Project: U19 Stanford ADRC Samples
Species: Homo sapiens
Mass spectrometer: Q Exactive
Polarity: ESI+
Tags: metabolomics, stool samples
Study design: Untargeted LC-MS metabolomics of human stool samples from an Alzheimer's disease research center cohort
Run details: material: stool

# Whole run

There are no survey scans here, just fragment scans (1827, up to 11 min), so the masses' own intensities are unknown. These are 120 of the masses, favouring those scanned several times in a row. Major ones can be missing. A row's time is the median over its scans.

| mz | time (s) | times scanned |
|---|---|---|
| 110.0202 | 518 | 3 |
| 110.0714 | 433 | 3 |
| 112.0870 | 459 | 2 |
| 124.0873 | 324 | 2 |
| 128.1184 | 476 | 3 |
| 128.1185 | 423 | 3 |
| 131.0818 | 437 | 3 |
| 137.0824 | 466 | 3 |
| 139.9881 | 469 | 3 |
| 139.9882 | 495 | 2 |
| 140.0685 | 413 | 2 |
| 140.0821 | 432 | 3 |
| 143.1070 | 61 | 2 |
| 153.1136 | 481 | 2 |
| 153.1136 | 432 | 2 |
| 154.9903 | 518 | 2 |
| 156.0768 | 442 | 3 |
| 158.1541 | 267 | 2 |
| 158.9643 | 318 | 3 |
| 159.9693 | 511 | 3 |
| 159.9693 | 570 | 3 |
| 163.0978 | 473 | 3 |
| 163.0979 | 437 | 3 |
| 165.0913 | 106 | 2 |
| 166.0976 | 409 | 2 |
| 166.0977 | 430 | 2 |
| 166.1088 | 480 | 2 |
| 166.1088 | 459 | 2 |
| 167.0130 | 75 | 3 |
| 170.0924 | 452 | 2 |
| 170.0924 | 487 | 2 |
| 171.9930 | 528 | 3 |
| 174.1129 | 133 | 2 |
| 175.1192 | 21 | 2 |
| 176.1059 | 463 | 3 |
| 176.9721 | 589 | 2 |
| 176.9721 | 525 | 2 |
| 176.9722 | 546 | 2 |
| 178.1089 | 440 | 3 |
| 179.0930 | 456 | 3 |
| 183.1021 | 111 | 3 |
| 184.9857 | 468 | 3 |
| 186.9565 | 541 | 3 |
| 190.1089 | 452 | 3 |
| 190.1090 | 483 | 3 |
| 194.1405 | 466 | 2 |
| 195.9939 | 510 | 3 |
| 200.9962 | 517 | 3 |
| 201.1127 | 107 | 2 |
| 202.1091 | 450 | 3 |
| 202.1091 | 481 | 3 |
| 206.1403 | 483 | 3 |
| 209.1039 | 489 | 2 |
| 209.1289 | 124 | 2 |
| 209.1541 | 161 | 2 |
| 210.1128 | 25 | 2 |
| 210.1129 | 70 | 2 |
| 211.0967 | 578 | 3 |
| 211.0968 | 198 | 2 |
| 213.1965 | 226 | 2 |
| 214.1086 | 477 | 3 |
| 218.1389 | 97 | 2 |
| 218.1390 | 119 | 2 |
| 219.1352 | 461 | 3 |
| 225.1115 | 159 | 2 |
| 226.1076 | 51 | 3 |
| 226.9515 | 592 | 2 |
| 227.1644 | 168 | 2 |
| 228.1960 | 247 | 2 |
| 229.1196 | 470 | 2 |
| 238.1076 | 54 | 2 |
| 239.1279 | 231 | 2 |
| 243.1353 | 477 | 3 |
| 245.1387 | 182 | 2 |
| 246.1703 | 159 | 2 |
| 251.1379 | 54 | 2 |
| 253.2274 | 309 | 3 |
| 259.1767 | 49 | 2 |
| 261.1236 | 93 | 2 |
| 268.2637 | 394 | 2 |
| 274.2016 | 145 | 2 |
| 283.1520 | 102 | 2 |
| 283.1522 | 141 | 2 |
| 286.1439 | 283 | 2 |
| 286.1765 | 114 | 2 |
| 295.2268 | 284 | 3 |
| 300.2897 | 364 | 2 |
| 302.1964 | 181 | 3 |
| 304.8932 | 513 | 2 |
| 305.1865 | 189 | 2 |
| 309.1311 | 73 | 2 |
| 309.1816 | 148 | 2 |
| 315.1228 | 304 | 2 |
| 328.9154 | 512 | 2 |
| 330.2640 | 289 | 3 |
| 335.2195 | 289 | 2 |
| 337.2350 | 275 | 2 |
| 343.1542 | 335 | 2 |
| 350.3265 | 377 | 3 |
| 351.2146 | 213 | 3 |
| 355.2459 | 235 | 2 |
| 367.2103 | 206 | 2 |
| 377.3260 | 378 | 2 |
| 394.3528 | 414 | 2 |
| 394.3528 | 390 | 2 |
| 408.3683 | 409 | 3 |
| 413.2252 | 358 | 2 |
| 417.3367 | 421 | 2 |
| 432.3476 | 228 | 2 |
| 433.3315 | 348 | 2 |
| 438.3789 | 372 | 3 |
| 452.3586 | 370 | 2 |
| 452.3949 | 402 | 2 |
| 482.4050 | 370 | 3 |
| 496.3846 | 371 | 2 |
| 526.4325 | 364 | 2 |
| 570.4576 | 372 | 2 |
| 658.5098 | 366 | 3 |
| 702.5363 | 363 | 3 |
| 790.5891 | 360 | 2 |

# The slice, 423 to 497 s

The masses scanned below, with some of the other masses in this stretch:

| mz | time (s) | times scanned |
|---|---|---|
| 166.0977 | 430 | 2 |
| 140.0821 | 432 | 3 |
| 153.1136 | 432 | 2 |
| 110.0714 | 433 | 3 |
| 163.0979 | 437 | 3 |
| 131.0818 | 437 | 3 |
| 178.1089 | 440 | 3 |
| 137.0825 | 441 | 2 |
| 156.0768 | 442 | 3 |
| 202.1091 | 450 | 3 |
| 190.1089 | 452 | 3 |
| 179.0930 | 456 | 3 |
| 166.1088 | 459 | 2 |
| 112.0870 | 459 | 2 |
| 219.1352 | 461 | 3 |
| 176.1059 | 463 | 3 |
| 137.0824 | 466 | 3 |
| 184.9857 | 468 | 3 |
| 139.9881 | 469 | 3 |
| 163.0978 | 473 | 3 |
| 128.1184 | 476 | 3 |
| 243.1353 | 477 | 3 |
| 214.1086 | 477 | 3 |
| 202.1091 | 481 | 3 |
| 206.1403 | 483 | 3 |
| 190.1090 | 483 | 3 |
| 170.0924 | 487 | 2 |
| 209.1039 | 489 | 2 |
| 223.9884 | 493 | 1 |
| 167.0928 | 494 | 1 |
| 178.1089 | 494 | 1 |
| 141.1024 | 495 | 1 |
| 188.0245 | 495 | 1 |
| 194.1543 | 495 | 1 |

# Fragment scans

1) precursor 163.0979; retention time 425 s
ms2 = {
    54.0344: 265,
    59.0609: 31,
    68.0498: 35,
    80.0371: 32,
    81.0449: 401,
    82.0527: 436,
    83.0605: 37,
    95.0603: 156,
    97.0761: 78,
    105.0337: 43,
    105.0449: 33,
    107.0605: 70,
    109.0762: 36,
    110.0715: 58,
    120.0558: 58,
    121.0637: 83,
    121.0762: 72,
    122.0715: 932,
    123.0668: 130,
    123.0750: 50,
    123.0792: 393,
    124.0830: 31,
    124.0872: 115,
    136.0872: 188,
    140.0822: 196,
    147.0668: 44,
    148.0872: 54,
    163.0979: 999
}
Composition C8H11N4+; not identified further. Confidence 1.00.
Peaks:
- 163.0979 = C8H11N4+ (precursor)
- 147.0668 = C7H7N4+ (CH4 lost)
- 136.0872 = C7H10N3+ (HCN lost)
- 124.0872 = C6H10N3+ (C2HN lost)
- 123.0792 = C6H9N3+•
- 123.0668 = C5H7N4+ (C3H4 lost)
- 122.0715 = C6H8N3+ (C2H3N lost)
- 121.0762 = C7H9N2+ (CH2N2 lost)
- 120.0558 = C6H6N3+ (C2H5N lost)
- 110.0715 = C5H8N3+ (C3H3N lost)
- 107.0605 = C6H7N2+ (C2H4N2 lost)
- 97.0761 = C5H9N2+ (C3H2N2 lost)
- 95.0603 = C5H7N2+ (C3H4N2 lost)
- 81.0449 = C4H5N2+ (C4H6N2 lost)
- 54.0344 = C3H4N+ (C5H7N3 lost)

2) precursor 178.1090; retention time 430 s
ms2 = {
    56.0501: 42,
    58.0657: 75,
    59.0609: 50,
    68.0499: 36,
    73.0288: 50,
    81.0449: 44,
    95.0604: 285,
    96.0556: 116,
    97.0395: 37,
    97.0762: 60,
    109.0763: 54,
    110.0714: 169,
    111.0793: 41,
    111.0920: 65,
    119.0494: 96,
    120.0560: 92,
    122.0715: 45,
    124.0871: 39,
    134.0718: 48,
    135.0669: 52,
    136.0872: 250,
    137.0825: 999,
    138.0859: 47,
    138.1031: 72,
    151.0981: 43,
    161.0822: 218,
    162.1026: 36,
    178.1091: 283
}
Composition C8H12N5+; not identified further. Confidence 1.00.
Peaks:
- 178.1091 = C8H12N5+ (precursor)
- 161.0822 = C8H9N4+ (NH3 lost)
- 151.0981 = C7H11N4+ (HCN lost)
- 138.1031 = C7H12N3+ (CN2 lost)
- 137.0825 = C6H9N4+ (C2H3N lost)
- 136.0872 = C7H10N3+ (CH2N2 lost)
- 135.0669 = C6H7N4+ (C2H5N lost)
- 134.0718 = C7H8N3+ (CH4N2 lost)
- 122.0715 = C6H8N3+ (C2H4N2 lost)
- 120.0560 = C6H6N3+ (C2H6N2 lost)
- 111.0920 = C6H11N2+ (C2HN3 lost)
- 110.0714 = C5H8N3+ (C3H4N2 lost)
- 109.0763 = C6H9N2+ (C2H3N3 lost)
- 97.0762 = C5H9N2+ (C3H3N3 lost)
- 96.0556 = C4H6N3+ (C4H6N2 lost)
- 95.0604 = C5H7N2+ (C3H5N3 lost)
- 81.0449 = C4H5N2+ (C4H7N3 lost)
- 59.0609 = C2H7N2+ (C6H5N3 lost)
- 58.0657 = C3H8N+ (C5H4N4 lost)
- 56.0501 = C3H6N+ (C5H6N4 lost)

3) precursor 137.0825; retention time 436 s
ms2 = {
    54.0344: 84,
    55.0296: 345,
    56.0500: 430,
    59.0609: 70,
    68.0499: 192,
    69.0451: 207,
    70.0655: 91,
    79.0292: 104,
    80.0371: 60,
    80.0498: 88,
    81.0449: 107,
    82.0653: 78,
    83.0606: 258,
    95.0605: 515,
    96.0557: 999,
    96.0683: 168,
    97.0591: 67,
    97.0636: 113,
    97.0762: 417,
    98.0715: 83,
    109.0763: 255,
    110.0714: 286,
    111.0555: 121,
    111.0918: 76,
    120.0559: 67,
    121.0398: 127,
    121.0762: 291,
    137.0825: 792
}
Composition C6H9N4+; not identified further. Confidence 0.96.
Peaks:
- 137.0825 = C6H9N4+ (precursor)
- 120.0559 = C6H6N3+ (NH3 lost)
- 110.0714 = C5H8N3+ (HCN lost)
- 98.0715 = C4H8N3+ (C2HN lost)
- 97.0762 = C5H9N2+ (CN2 lost)
- 96.0557 = C4H6N3+ (C2H3N lost)
- 95.0605 = C5H7N2+ (CH2N2 lost)
- 83.0606 = C4H7N2+ (C2H2N2 lost)
- 82.0653 = C5H8N+ (CHN3 lost)
- 81.0449 = C4H5N2+ (C2H4N2 lost)
- 80.0498 = C5H6N+ (CH3N3 lost)
- 79.0292 = C4H3N2+ (C2H6N2 lost)
- 70.0655 = C4H8N+ (C2HN3 lost)
- 69.0451 = C3H5N2+ (C3H4N2 lost)
- 68.0499 = C4H6N+ (C2H3N3 lost)
- 59.0609 = C2H7N2+ (C4H2N2 lost)
- 56.0500 = C3H6N+ (C3H3N3 lost)
- 55.0296 = C2H3N2+ (C4H6N2 lost)
- 54.0344 = C3H4N+ (C3H5N3 lost)

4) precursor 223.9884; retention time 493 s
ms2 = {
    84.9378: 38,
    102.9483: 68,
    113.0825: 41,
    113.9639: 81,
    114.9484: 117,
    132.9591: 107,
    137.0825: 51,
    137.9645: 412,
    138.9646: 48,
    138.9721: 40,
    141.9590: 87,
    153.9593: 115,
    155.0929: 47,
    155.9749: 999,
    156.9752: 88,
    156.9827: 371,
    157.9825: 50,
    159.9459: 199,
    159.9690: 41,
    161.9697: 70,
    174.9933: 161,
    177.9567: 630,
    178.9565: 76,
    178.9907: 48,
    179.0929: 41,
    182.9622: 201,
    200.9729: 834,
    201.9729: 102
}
Reads as inorganic or metal-containing ion. Confidence 0.80.

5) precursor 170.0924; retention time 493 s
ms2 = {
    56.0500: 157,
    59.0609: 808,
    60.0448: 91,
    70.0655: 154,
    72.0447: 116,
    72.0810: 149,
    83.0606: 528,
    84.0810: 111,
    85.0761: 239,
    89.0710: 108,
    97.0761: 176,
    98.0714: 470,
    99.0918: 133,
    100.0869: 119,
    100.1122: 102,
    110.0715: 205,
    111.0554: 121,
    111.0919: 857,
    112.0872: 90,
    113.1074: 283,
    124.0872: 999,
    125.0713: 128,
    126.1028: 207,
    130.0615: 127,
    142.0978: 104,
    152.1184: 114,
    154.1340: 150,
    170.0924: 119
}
Likely formula C7H11N3O2 ([M+H]+, ion C7H12N3O2+). Confidence 0.78.
Peaks:
- 170.0924 = C7H12N3O2+ (precursor)
- 142.0978 = C6H12N3O+ (CO lost)
- 130.0615 = C4H8N3O2+ (C3H4 lost)
- 126.1028 = C6H12N3+ (CO2 lost)
- 125.0713 = C6H9N2O+ (CH3NO lost)
- 124.0872 = C6H10N3+ (CH2O2 lost)
- 112.0872 = C5H10N3+ (C2H2O2 lost)
- 111.0919 = C6H11N2+ (CHNO2 lost)
- 111.0554 = C5H7N2O+ (C2H5NO lost)
- 110.0715 = C5H8N3+ (C2H4O2 lost)
- 100.0869 = C4H10N3+ (C3H2O2 lost)
- 99.0918 = C5H11N2+ (C2HNO2 lost)
- 98.0714 = C4H8N3+ (C3H4O2 lost)
- 97.0761 = C5H9N2+ (C2H3NO2 lost)
- 89.0710 = C3H9N2O+ (C4H3NO lost)
- 85.0761 = C4H9N2+ (C3H3NO2 lost)
- 84.0810 = C5H10N+ (C2H2N2O2 lost)
- 83.0606 = C4H7N2+ (C3H5NO2 lost)
- 72.0810 = C4H10N+ (C3H2N2O2 lost)
- 72.0447 = C3H6NO+ (C4H6N2O lost)
- 70.0655 = C4H8N+ (C3H4N2O2 lost)
- 60.0448 = C2H6NO+ (C5H6N2O lost)
- 59.0609 = C2H7N2+ (C5H5NO2 lost)
- 56.0500 = C3H6N+ (C4H6N2O2 lost)
Chance of each structure:
- 1-Methyl-L-histidine, Cn1cnc(CC(N)C(=O)O)c1 as [M+H]+: 0.06
- 3-methylhistidine, C[n+]1c[nH]cc1CC(N)C(=O)O as [M+H]+: 0.06
- 2-(1H-imidazol-5-ylmethylamino)propanoic acid, CC(NCc1cnc[nH]1)C(=O)O as [M+H]+: 0.04
- something else: 0.84

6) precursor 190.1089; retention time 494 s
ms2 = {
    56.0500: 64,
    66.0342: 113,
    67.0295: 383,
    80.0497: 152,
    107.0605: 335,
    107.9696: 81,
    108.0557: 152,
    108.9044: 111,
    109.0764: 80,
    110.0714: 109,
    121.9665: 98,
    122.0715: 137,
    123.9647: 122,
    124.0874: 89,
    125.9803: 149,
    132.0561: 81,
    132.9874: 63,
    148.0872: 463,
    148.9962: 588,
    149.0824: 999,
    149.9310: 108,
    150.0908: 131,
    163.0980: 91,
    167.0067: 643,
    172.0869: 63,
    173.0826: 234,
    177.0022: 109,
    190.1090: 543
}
Composition C9H12N5+; not identified further. This scan alone may not settle the call. Confidence 0.97.
Peaks:
- 190.1090 = C9H12N5+ (precursor)
- 173.0826 = C9H9N4+ (NH3 lost)
- 163.0980 = C8H11N4+ (HCN lost)
- 150.0908 = C7H10N4+•
- 149.0824 = C7H9N4+ (C2H3N lost)
- 148.0872 = C8H10N3+ (CH2N2 lost)
- 132.0561 = C7H6N3+ (C2H6N2 lost)
- 124.0874 = C6H10N3+ (C3H2N2 lost)
- 122.0715 = C6H8N3+ (C3H4N2 lost)
- 110.0714 = C5H8N3+ (C4H4N2 lost)
- 109.0764 = C6H9N2+ (C3H3N3 lost)
- 108.0557 = C5H6N3+ (C4H6N2 lost)
- 107.0605 = C6H7N2+ (C3H5N3 lost)
- 80.0497 = C5H6N+ (C4H6N4 lost)
- 67.0295 = C3H3N2+ (C6H9N3 lost)
- 66.0342 = C4H4N+ (C5H8N4 lost)
- 56.0500 = C3H6N+ (C6H6N4 lost)

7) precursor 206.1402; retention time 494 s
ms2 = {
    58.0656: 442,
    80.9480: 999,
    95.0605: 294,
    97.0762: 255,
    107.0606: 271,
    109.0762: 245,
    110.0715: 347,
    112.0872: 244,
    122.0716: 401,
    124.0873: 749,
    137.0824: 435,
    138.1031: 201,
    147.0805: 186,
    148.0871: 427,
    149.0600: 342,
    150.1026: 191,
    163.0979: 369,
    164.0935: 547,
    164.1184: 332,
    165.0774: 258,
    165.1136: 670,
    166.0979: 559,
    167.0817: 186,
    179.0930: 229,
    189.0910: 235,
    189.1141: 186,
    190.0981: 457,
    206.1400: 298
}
Composition C10H16N5+; not identified further. This scan alone may not settle the call. Confidence 0.96.
Peaks:
- 206.1400 = C10H16N5+ (precursor)
- 189.1141 = C10H13N4+ (NH3 lost)
- 165.1136 = C8H13N4+ (C2H3N lost)
- 164.1184 = C9H14N3+ (CH2N2 lost)
- 164.0935 = C7H10N5+ (C3H6 lost)
- 163.0979 = C8H11N4+ (C2H5N lost)
- 150.1026 = C8H12N3+ (C2H4N2 lost)
- 148.0871 = C8H10N3+ (C2H6N2 lost)
- 138.1031 = C7H12N3+ (C3H4N2 lost)
- 137.0824 = C6H9N4+ (C4H7N lost)
- 124.0873 = C6H10N3+ (C4H6N2 lost)
- 122.0716 = C6H8N3+ (C4H8N2 lost)
- 112.0872 = C5H10N3+ (C5H6N2 lost)
- 110.0715 = C5H8N3+ (C5H8N2 lost)
- 109.0762 = C6H9N2+ (C4H7N3 lost)
- 107.0606 = C6H7N2+ (C4H9N3 lost)
- 97.0762 = C5H9N2+ (C5H7N3 lost)
- 95.0605 = C5H7N2+ (C5H9N3 lost)
- 58.0656 = C3H8N+ (C7H8N4 lost)

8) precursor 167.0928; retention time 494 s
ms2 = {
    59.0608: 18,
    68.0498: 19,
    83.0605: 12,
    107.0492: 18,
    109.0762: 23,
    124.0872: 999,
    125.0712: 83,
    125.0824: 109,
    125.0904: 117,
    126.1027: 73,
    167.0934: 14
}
Likely formula C7H10N4O ([M+H]+, ion C7H11N4O+). Confidence 0.84.
Peaks:
- 167.0934 = C7H11N4O+ (precursor)
- 125.0824 = C5H9N4+ (C2H2O lost)
- 125.0712 = C6H9N2O+ (CH2N2 lost)
- 124.0872 = C6H10N3+ (HNCO lost)
Chance of each structure for C7H10N4O [M+H]+:
- N-(2-amino-6-methylpyrimidin-4-yl)acetamide, CC(=O)Nc1cc(C)nc(N)n1: 0.06
- CC(=O)Nc1nnc(C)c(C)n1 (in silico): 0.05
- something else: 0.89

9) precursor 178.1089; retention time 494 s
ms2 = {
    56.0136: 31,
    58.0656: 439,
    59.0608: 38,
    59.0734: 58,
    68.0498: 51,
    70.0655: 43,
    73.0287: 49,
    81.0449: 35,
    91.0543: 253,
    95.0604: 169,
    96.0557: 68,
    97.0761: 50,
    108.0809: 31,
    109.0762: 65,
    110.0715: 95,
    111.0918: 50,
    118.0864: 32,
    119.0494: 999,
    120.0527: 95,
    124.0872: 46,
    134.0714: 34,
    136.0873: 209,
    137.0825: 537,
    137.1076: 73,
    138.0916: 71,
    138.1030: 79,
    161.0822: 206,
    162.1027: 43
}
Composition C8H12N5+; not identified further. Confidence 0.93.
Peaks:
- 161.0822 = C8H9N4+ (NH3 lost)
- 138.1030 = C7H12N3+ (CN2 lost)
- 137.0825 = C6H9N4+ (C2H3N lost)
- 136.0873 = C7H10N3+ (CH2N2 lost)
- 124.0872 = C6H10N3+ (C2H2N2 lost)
- 111.0918 = C6H11N2+ (C2HN3 lost)
- 110.0715 = C5H8N3+ (C3H4N2 lost)
- 109.0762 = C6H9N2+ (C2H3N3 lost)
- 97.0761 = C5H9N2+ (C3H3N3 lost)
- 96.0557 = C4H6N3+ (C4H6N2 lost)
- 95.0604 = C5H7N2+ (C3H5N3 lost)
- 70.0655 = C4H8N+ (C4H4N4 lost)
- 68.0498 = C4H6N+ (C4H6N4 lost)
- 58.0656 = C3H8N+ (C5H4N4 lost)

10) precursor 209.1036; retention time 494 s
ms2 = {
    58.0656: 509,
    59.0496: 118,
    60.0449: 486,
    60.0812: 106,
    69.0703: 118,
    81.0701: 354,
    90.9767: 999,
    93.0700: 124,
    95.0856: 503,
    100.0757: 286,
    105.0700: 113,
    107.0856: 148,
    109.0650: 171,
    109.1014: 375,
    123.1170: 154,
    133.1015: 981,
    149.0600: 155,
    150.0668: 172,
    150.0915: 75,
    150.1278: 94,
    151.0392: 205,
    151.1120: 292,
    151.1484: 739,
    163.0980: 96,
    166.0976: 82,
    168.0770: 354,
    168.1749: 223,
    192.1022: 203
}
Tentative composition C9H13N4O2+. This scan alone may not settle the call.

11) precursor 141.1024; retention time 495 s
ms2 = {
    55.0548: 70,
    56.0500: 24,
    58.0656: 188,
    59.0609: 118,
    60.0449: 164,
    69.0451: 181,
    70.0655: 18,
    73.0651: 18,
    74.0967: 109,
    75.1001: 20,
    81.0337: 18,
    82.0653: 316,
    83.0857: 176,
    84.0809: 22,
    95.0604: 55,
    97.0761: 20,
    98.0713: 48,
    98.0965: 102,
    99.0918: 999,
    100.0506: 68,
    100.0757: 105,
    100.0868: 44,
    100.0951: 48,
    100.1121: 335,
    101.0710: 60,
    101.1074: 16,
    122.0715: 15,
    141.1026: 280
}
Likely formula C7H12N2O ([M+H]+, ion C7H13N2O+). Confidence 0.85.
Peaks:
- 141.1026 = C7H13N2O+ (precursor)
- 101.0710 = C4H9N2O+ (C3H4 lost)
- 100.0757 = C5H10NO+ (C2H3N lost)
- 99.0918 = C5H11N2+ (C2H2O lost)
- 98.0965 = C6H12N+ (HNCO lost)
- 95.0604 = C5H7N2+ (C2H6O lost)
- 83.0857 = C6H11+ (CH2N2O lost)
- 82.0653 = C5H8N+ (C2H5NO lost)
- 74.0967 = C4H12N+ (C3HNO lost)
- 69.0451 = C3H5N2+ (C4H8O lost)
- 60.0449 = C2H6NO+ (C5H7N lost)
- 59.0609 = C2H7N2+ (C5H6O lost)
- 58.0656 = C3H8N+ (C4H5NO lost)
- 55.0548 = C4H7+ (C3H6N2O lost)

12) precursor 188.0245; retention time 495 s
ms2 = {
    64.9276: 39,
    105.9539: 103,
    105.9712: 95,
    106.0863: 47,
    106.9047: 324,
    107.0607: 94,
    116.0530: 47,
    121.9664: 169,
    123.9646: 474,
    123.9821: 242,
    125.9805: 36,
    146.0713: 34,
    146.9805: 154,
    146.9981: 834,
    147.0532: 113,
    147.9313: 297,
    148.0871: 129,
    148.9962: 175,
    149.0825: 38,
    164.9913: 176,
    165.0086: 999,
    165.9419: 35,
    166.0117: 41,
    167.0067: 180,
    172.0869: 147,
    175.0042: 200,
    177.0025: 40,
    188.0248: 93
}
Reads as iron adduct ion (FeC5H12N2O2+). Confidence 0.65.

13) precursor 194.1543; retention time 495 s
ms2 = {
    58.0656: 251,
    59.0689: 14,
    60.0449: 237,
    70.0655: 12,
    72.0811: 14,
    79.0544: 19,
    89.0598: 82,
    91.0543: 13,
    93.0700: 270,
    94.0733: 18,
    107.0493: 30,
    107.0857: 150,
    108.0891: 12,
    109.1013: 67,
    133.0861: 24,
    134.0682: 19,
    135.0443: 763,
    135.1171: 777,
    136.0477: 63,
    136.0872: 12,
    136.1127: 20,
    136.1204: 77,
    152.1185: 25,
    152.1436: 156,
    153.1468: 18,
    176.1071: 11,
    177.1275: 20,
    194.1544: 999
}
Likely formula C12H19NO ([M+H]+, ion C12H20NO+). Confidence 0.85.
Peaks:
- 194.1544 = C12H20NO+ (precursor)
- 152.1436 = C10H18N+ (C2H2O lost)
- 135.1171 = C10H15+ (C2H5NO lost)
- 109.1013 = C8H13+ (C4H7NO lost)
- 107.0857 = C8H11+ (C4H9NO lost)
- 93.0700 = C7H9+ (C5H11NO lost)
- 60.0449 = C2H6NO+ (C10H14 lost)
- 58.0656 = C3H8N+ (C9H12O lost)
Chance of each structure for C12H19NO [M+H]+:
- N-(1-adamantyl)acetamide, CC(=O)NC12CC3CC(CC(C3)C1)C2: 0.06
- N-(4,7,7-trimethyl-3-bicyclo[4.1.0]hept-4-enyl)acetamide, CC(=O)NC1CC2C(C=C1C)C2(C)C: 0.04
- something else: 0.90

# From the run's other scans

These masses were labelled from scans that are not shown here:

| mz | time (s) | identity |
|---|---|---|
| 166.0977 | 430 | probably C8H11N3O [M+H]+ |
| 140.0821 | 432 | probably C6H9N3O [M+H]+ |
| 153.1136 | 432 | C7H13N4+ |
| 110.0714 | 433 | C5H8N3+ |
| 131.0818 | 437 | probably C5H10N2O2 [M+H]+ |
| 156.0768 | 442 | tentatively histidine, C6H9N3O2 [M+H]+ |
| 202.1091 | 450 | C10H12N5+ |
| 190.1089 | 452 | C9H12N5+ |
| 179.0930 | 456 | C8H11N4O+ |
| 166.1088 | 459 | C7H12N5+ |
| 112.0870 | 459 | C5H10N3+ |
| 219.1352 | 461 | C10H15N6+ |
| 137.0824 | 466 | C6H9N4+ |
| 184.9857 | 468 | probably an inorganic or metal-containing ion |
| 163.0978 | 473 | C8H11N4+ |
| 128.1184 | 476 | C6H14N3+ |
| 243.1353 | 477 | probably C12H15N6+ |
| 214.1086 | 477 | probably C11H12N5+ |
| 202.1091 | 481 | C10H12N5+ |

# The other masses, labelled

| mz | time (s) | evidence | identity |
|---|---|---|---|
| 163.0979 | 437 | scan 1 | C8H11N4+ |
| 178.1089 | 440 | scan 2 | C8H12N5+ |
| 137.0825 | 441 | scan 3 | C6H9N4+ |
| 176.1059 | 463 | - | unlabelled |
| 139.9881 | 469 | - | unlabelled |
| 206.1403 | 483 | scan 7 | probably C10H16N5+ |
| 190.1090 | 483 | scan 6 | probably C9H12N5+ |
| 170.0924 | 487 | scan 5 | probably C7H11N3O2 [M+H]+ |
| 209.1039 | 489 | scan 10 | tentatively C9H13N4O2+ |
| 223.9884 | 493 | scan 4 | probably an inorganic or metal-containing ion |
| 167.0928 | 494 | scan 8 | probably C7H10N4O [M+H]+ |
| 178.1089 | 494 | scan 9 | C8H12N5+ |
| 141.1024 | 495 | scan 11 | probably C7H12N2O [M+H]+ |
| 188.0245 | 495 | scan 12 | probably an iron adduct ion |
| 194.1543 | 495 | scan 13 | probably C12H19NO [M+H]+ |